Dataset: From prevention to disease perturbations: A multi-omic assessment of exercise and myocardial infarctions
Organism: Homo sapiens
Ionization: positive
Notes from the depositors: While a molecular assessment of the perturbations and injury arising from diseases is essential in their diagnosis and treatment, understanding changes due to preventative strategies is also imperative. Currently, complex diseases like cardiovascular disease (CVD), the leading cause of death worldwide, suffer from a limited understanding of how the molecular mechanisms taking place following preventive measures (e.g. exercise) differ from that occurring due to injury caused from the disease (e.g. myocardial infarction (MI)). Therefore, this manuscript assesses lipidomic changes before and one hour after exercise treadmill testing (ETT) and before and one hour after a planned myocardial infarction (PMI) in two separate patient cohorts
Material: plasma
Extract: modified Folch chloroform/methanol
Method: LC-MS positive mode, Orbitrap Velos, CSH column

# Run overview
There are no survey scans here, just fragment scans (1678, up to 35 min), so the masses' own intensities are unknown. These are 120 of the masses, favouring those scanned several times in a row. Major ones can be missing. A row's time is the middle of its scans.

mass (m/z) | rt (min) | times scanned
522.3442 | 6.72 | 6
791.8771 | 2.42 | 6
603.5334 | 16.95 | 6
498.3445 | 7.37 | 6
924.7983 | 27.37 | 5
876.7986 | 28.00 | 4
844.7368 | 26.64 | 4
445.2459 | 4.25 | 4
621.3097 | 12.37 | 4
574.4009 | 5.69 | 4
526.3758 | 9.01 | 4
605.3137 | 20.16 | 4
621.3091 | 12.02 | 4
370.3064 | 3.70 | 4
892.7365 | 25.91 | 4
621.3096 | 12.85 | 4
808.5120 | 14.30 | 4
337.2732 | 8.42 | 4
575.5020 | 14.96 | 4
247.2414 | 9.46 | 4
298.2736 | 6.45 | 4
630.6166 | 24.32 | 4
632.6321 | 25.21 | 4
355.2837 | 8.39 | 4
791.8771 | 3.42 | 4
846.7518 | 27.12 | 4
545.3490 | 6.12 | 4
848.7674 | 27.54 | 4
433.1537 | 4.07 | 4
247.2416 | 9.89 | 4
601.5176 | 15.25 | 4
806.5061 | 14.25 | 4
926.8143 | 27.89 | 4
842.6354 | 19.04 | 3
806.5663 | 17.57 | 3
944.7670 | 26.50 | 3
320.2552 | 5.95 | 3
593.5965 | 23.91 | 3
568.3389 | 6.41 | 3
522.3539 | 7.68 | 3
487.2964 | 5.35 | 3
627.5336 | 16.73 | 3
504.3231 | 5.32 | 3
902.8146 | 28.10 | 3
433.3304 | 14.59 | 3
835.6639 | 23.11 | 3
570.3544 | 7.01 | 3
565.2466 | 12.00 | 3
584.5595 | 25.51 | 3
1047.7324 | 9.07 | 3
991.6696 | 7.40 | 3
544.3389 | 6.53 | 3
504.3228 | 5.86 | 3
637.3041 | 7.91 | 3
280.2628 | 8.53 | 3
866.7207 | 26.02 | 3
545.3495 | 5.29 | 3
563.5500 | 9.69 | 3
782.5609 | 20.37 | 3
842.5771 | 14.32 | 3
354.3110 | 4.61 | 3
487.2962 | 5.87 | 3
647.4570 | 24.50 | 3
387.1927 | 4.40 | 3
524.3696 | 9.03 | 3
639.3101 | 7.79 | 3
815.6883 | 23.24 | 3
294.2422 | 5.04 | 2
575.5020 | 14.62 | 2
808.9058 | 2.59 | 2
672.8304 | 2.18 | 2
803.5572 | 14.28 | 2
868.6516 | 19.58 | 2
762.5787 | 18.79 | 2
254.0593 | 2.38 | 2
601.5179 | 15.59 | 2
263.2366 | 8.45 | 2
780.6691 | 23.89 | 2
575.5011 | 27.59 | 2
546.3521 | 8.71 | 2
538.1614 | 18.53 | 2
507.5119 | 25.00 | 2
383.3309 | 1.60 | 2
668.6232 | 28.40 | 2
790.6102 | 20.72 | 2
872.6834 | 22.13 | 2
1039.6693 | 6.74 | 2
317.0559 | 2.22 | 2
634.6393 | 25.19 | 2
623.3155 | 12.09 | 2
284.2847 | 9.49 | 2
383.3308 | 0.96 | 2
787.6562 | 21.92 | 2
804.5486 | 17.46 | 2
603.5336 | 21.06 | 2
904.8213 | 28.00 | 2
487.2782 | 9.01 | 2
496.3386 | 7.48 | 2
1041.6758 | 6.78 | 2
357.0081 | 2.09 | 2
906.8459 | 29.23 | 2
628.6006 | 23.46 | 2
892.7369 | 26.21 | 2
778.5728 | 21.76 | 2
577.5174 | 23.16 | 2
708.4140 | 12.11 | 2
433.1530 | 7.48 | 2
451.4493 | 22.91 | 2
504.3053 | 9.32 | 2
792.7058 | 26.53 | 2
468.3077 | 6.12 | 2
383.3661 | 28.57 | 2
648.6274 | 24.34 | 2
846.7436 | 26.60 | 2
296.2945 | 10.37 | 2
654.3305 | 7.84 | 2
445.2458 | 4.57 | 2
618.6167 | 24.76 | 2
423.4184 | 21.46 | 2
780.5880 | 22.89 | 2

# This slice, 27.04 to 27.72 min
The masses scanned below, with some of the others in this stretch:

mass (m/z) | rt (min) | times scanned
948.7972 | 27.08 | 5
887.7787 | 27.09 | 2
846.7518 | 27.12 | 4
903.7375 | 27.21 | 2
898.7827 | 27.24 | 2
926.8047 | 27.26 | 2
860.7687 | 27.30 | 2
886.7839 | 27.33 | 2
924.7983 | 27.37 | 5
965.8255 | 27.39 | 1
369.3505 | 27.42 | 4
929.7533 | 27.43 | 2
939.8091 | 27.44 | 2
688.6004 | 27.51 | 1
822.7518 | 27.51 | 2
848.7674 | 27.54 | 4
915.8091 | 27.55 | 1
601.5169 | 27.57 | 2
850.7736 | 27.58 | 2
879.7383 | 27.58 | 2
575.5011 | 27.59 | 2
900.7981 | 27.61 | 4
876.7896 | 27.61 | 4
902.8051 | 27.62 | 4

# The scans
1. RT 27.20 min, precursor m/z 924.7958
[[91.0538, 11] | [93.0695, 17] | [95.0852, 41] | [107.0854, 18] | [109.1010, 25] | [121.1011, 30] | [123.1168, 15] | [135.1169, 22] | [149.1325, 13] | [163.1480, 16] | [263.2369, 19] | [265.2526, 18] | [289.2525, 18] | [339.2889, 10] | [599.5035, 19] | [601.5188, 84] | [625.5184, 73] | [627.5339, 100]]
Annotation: triacylglycerol; TG 56:6; C59H102O6; [M+NH4]+. Only the total of carbons and double bonds is known.
Assigned peaks:
m/z 91.0538 C7H7+
m/z 93.0695 C7H9+
m/z 95.0852 C7H11+
m/z 107.0854 C8H11+
m/z 109.1010 C8H13+
m/z 121.1011 C9H13+
m/z 123.1168 C9H15+
m/z 135.1169 C10H15+
m/z 149.1325 C11H17+
m/z 163.1480 C12H19+
m/z 263.2369 C18H31O+
m/z 265.2526 C18H33O+
m/z 289.2525 C20H33O+
m/z 339.2889 C21H39O3+
m/z 599.5035 C39H67O4+
m/z 601.5188 C39H69O4+
m/z 625.5184 C41H69O4+
m/z 627.5339 C41H71O4+

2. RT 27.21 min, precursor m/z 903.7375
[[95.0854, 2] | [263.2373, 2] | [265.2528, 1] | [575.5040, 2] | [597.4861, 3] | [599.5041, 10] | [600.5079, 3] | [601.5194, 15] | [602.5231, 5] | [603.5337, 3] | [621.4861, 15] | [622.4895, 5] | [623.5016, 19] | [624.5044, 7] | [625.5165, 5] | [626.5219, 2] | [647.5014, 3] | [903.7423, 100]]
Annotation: Likely formula C57H100O6 ([M+Na]+, ion C57H100NaO6+). Confidence 0.98.
Assigned peaks:
m/z 95.0854 C7H11+
m/z 263.2373 C18H31O+
m/z 265.2528 C18H33O+
m/z 575.5040 C37H67O4+
m/z 599.5041 C39H67O4+
m/z 647.5014 C41H68NaO4+
m/z 903.7423 C57H100NaO6+ (precursor)

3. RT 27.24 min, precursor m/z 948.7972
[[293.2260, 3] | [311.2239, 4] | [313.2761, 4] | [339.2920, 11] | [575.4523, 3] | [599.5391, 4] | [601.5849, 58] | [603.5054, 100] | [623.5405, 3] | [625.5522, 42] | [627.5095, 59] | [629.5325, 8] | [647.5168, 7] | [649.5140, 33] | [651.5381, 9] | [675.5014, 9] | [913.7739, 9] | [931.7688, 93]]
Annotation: Ion formula probably C61H106NO6+.

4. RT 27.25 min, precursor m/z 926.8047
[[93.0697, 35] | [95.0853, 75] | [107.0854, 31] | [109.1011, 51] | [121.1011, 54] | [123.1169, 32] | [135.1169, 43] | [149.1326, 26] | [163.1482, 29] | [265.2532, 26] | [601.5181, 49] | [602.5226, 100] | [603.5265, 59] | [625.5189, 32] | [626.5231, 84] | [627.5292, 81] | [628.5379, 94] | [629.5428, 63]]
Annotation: Ion formula C59H106NO6+; adduct and structure open. The selected precursor is its M+2 isotope peak. Confidence 0.91.

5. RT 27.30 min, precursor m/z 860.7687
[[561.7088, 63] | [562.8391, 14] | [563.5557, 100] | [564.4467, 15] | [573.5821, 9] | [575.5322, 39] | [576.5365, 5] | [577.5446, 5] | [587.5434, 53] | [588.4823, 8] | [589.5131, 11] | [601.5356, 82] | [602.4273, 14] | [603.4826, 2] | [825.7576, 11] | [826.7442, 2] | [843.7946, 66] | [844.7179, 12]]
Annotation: Ion formula C54H102NO6+; adduct and structure open.

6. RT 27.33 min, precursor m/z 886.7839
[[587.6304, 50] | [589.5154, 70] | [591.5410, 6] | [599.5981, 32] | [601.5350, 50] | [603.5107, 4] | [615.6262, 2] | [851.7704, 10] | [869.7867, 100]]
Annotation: Ion formula C56H104NO6+; adduct and structure open.

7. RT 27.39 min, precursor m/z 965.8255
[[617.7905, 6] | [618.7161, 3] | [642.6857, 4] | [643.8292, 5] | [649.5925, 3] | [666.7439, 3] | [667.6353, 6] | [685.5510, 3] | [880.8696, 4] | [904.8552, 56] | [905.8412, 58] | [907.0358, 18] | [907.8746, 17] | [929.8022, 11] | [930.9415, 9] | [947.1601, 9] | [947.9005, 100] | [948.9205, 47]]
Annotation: Ion formula probably C61H109N2O6+. This ion alone may not settle the call.

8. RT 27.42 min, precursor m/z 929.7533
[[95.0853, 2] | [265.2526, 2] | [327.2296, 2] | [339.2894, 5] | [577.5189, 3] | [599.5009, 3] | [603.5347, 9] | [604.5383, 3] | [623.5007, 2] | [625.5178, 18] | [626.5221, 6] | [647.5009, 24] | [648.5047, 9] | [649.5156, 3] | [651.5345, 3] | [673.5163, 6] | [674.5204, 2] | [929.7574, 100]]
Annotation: This mass peaks at the same time as that of scan 1, and together they fit one molecule, C59H102O6, as [M+NH4]+ there and [M+Na]+ here. That would make the ion C59H102NaO6+.
Assigned peaks:
m/z 95.0853 C7H11+
m/z 265.2526 C18H33O+
m/z 327.2296 C20H32NaO2+
m/z 339.2894 C21H39O3+
m/z 649.5156 C41H70NaO4+
m/z 673.5163 C43H70NaO4+
m/z 929.7574 C59H102NaO6+ (precursor)

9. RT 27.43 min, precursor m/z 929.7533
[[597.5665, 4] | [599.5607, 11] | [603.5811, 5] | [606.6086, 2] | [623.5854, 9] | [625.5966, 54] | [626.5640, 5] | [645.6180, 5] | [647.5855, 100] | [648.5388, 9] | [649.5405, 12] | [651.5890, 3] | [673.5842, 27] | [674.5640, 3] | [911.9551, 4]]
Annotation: This mass peaks at the same time as that of scan 1, and together they fit one molecule, C59H102O6, as [M+NH4]+ there and [M+Na]+ here. So this ion is probably C59H102NaO6+.

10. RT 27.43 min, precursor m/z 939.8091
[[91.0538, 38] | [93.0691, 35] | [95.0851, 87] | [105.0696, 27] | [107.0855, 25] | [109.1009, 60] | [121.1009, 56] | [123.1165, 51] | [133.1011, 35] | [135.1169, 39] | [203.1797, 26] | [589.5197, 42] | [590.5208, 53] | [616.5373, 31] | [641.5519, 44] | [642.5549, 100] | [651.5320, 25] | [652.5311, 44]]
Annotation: Ion formula probably C59H107N2O6+. This ion alone may not settle the call. Confidence 0.77.
Assigned peaks:
m/z 91.0538 C7H7+
m/z 93.0691 C7H9+
m/z 95.0851 C7H11+
m/z 105.0696 C8H9+
m/z 107.0855 C8H11+
m/z 109.1009 C8H13+
m/z 121.1009 C9H13+
m/z 123.1165 C9H15+
m/z 133.1011 C10H13+
m/z 135.1169 C10H15+
m/z 203.1797 C15H23+
m/z 589.5197 C38H69O4+
m/z 641.5519 C42H73O4+
m/z 652.5311 C42H70NO4+

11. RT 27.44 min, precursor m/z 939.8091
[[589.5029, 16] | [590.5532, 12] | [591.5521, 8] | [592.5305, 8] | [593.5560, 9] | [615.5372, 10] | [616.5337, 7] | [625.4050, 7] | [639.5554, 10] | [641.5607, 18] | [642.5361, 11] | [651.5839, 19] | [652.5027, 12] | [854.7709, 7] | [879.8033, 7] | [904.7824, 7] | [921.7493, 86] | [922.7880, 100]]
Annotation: Ion formula probably C59H107N2O6+. This ion alone may not settle the call. Confidence 0.85.
Assigned peaks:
m/z 591.5521 C42H71O+
m/z 592.5305 C37H70NO4+
m/z 615.5372 C40H71O4+
m/z 639.5554 C39H75O6+
m/z 641.5607 C41H73N2O3+
m/z 651.5839 C43H75N2O2+
m/z 922.7880 C59H104NO6+

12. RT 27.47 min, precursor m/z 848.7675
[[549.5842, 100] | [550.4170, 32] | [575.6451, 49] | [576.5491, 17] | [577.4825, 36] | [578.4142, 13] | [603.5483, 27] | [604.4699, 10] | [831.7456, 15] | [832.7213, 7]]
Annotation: Ion formula probably C53H102NO6+. Confidence 0.79.
Assigned peaks:
m/z 577.4825 C36H65O5+
m/z 831.7456 C53H99O6+

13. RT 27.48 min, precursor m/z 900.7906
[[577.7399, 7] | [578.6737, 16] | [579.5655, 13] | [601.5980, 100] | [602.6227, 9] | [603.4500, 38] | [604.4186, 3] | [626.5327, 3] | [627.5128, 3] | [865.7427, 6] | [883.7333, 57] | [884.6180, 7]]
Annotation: Ion formula probably C57H104NO6+. The selected precursor is its M+2 isotope peak.

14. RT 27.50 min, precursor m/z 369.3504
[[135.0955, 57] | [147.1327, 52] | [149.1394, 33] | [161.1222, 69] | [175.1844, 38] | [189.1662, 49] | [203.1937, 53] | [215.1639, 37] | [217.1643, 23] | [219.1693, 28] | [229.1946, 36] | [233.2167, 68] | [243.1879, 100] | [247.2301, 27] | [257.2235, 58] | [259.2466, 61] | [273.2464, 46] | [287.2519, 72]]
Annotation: Ion formula C27H45+; adduct and structure open. A better scan would help confirm this. Some main peaks are unassigned, so the spectrum may be mixed.

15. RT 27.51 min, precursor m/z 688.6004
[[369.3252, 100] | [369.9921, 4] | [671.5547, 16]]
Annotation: Ion formula probably C47H78NO2+. A better scan would help confirm this. Some main peaks are unassigned, so the spectrum may be mixed.

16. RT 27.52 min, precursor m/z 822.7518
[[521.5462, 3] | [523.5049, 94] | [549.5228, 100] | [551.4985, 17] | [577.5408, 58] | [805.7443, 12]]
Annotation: Ion formula probably C51H100NO6+. A better scan would help confirm this. Confidence 0.79.
Assigned peaks:
m/z 549.5228 C36H69O3+

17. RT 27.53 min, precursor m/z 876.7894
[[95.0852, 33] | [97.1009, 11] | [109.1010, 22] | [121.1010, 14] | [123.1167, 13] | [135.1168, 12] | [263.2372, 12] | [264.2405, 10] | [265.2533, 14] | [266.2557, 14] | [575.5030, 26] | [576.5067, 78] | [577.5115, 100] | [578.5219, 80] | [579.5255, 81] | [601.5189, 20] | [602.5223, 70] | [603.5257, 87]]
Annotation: Ion formula C55H104NO6+; adduct and structure open. The selected precursor is its M+2 isotope peak.

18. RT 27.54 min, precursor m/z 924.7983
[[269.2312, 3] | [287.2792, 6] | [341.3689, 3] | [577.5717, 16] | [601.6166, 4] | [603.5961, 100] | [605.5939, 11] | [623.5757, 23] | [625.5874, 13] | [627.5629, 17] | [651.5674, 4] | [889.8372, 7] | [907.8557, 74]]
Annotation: Ion formula probably C59H106NO6+. Confidence 0.60.
Assigned peaks:
m/z 577.5717 C42H73+
m/z 623.5757 C43H75O2+

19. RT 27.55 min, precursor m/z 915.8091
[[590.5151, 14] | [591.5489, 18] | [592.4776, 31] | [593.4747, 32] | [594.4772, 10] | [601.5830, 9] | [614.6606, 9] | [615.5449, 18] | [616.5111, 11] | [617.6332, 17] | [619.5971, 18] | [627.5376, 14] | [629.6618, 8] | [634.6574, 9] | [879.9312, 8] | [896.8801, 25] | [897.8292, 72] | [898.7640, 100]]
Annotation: Ion formula probably C57H107N2O6+. This ion alone may not settle the call.

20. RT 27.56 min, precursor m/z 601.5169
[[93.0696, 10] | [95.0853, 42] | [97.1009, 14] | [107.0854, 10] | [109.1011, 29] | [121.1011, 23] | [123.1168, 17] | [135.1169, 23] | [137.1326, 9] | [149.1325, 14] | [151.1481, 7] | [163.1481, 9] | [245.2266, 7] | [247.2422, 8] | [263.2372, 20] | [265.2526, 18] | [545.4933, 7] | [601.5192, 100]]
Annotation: Likely formula C39H70O5 ([M+H-H2O]+, ion C39H69O4+). Confidence 0.85.
Assigned peaks:
m/z 93.0696 C7H9+
m/z 95.0853 C7H11+
m/z 97.1009 C7H13+
m/z 107.0854 C8H11+
m/z 109.1011 C8H13+
m/z 121.1011 C9H13+
m/z 123.1168 C9H15+
m/z 135.1169 C10H15+
m/z 137.1326 C10H17+
m/z 149.1325 C11H17+
m/z 151.1481 C11H19+
m/z 163.1481 C12H19+
m/z 245.2266 C18H29+
m/z 247.2422 C18H31+
m/z 263.2372 C18H31O+
m/z 265.2526 C18H33O+
m/z 545.4933 C36H65O3+
m/z 601.5192 C39H69O4+ (precursor)

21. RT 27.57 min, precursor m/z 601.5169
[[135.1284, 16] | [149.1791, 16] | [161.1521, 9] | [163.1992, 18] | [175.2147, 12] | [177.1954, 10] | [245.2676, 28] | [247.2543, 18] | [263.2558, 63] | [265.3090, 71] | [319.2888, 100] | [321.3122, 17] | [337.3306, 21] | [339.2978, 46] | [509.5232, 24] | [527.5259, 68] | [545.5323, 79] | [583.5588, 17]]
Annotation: Ion formula probably C39H69O4+. A better scan would help confirm this. Some main peaks are unassigned, so the spectrum may be mixed.

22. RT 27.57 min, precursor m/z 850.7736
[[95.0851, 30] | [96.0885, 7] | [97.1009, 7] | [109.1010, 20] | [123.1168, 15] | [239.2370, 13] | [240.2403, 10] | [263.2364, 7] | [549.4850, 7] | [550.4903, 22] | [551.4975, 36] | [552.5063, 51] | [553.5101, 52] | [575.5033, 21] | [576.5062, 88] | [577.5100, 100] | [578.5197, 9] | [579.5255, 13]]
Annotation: Ion formula C53H102NO6+; adduct and structure open. The selected precursor is its M+2 isotope peak.

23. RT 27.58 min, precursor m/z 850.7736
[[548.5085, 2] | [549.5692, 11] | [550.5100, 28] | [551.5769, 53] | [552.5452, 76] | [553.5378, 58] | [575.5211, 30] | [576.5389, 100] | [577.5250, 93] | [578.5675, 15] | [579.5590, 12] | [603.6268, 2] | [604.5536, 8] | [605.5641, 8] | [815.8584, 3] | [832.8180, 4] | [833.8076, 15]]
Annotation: Ion formula C53H102NO6+; adduct and structure open. The selected precursor is its M+2 isotope peak.

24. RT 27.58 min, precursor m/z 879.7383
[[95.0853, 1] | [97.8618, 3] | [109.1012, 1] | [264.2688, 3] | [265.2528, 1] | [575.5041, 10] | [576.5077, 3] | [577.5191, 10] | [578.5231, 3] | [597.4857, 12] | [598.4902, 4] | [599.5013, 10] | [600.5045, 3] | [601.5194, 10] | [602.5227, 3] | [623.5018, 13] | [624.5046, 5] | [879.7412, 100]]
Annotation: Likely formula C55H100O6 ([M+Na]+, ion C55H100NaO6+). Confidence 0.99.
Assigned peaks:
m/z 95.0853 C7H11+
m/z 109.1012 C8H13+
m/z 265.2528 C18H33O+
m/z 575.5041 C37H67O4+
m/z 623.5018 C39H68NaO4+
m/z 879.7412 C55H100NaO6+ (precursor)

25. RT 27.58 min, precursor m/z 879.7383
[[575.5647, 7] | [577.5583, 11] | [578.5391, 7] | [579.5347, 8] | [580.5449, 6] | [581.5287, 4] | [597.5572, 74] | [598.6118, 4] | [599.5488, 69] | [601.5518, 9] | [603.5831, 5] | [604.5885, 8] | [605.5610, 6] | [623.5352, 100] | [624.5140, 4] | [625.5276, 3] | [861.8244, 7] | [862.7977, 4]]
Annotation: Likely formula C55H100O6 ([M+Na]+, ion C55H100NaO6+). A better scan would help confirm this. Confidence 0.92.
Assigned peaks:
m/z 597.5572 C39H74NaO2+
m/z 605.5610 C41H74NaO+
m/z 623.5352 C40H72NaO3+

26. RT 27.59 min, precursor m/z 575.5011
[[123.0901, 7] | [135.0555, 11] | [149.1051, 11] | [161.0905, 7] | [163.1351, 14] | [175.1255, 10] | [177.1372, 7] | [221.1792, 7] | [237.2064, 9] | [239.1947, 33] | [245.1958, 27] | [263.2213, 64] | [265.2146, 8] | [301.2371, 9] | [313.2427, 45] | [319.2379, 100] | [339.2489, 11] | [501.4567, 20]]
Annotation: Ion formula probably C37H67O4+. A better scan would help confirm this. Some main peaks are unassigned, so the spectrum may be mixed.

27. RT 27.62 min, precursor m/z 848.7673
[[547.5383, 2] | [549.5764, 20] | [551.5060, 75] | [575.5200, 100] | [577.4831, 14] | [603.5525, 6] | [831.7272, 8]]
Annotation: Ion formula C53H102NO6+; adduct and structure open. A better scan would help confirm this.

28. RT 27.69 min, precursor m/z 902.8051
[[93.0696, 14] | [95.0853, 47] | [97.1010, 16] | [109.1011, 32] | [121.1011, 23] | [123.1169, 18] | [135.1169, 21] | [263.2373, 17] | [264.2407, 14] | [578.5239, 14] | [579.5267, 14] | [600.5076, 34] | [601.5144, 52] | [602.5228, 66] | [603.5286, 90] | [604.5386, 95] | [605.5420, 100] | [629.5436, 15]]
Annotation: Ion formula C57H106NO6+; adduct and structure open. The selected precursor is its M+2 isotope peak.

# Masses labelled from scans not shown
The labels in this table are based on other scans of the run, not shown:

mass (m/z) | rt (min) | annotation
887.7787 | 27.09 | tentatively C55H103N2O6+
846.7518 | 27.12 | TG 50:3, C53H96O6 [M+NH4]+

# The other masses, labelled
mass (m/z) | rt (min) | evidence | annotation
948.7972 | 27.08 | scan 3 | tentatively C61H106NO6+
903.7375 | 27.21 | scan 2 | probably C57H100O6 [M+Na]+
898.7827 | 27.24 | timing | probably [M+NH4]+ of the molecule that gives 903.7375 (C57H100O6)
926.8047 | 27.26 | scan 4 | perhaps an isotope peak of C59H106NO6+
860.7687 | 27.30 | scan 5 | probably C54H102NO6+
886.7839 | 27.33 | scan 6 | probably C56H104NO6+
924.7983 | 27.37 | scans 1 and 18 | TG 56:6, C59H102O6 [M+NH4]+
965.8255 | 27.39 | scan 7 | tentatively C61H109N2O6+
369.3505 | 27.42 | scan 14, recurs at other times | probably C27H45+ (the spectrum may be mixed) (perhaps background, or a peak's tail)
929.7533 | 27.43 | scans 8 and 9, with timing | probably [M+Na]+ of the molecule that gives 924.7983 (TG 56:6)
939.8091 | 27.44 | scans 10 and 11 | tentatively C59H107N2O6+
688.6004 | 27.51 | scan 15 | tentatively C47H78NO2+ (the spectrum may be mixed)
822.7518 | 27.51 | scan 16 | tentatively C51H100NO6+
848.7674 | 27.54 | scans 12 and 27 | tentatively C53H102NO6+
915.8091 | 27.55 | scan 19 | tentatively C57H107N2O6+
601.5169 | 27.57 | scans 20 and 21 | probably C39H70O5 [M+H-H2O]+
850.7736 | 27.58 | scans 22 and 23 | perhaps an isotope peak of C53H102NO6+
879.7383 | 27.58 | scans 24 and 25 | probably C55H100O6 [M+Na]+
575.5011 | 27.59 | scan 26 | tentatively C37H67O4+ (the spectrum may be mixed)
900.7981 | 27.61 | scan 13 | perhaps an isotope peak of C57H104NO6+
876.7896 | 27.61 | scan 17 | perhaps an isotope peak of C55H104NO6+
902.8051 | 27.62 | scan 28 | perhaps an isotope peak of C57H106NO6+

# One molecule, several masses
- At 27.21 min, 2 masses probably come from one molecule, C57H100O6: 903.7375 [M+Na]+ and 898.7827 [M+NH4]+.
- At 27.37 min, 2 masses probably come from one molecule, TG 56:6 (C59H102O6): 924.7983 [M+NH4]+ and 929.7533 [M+Na]+.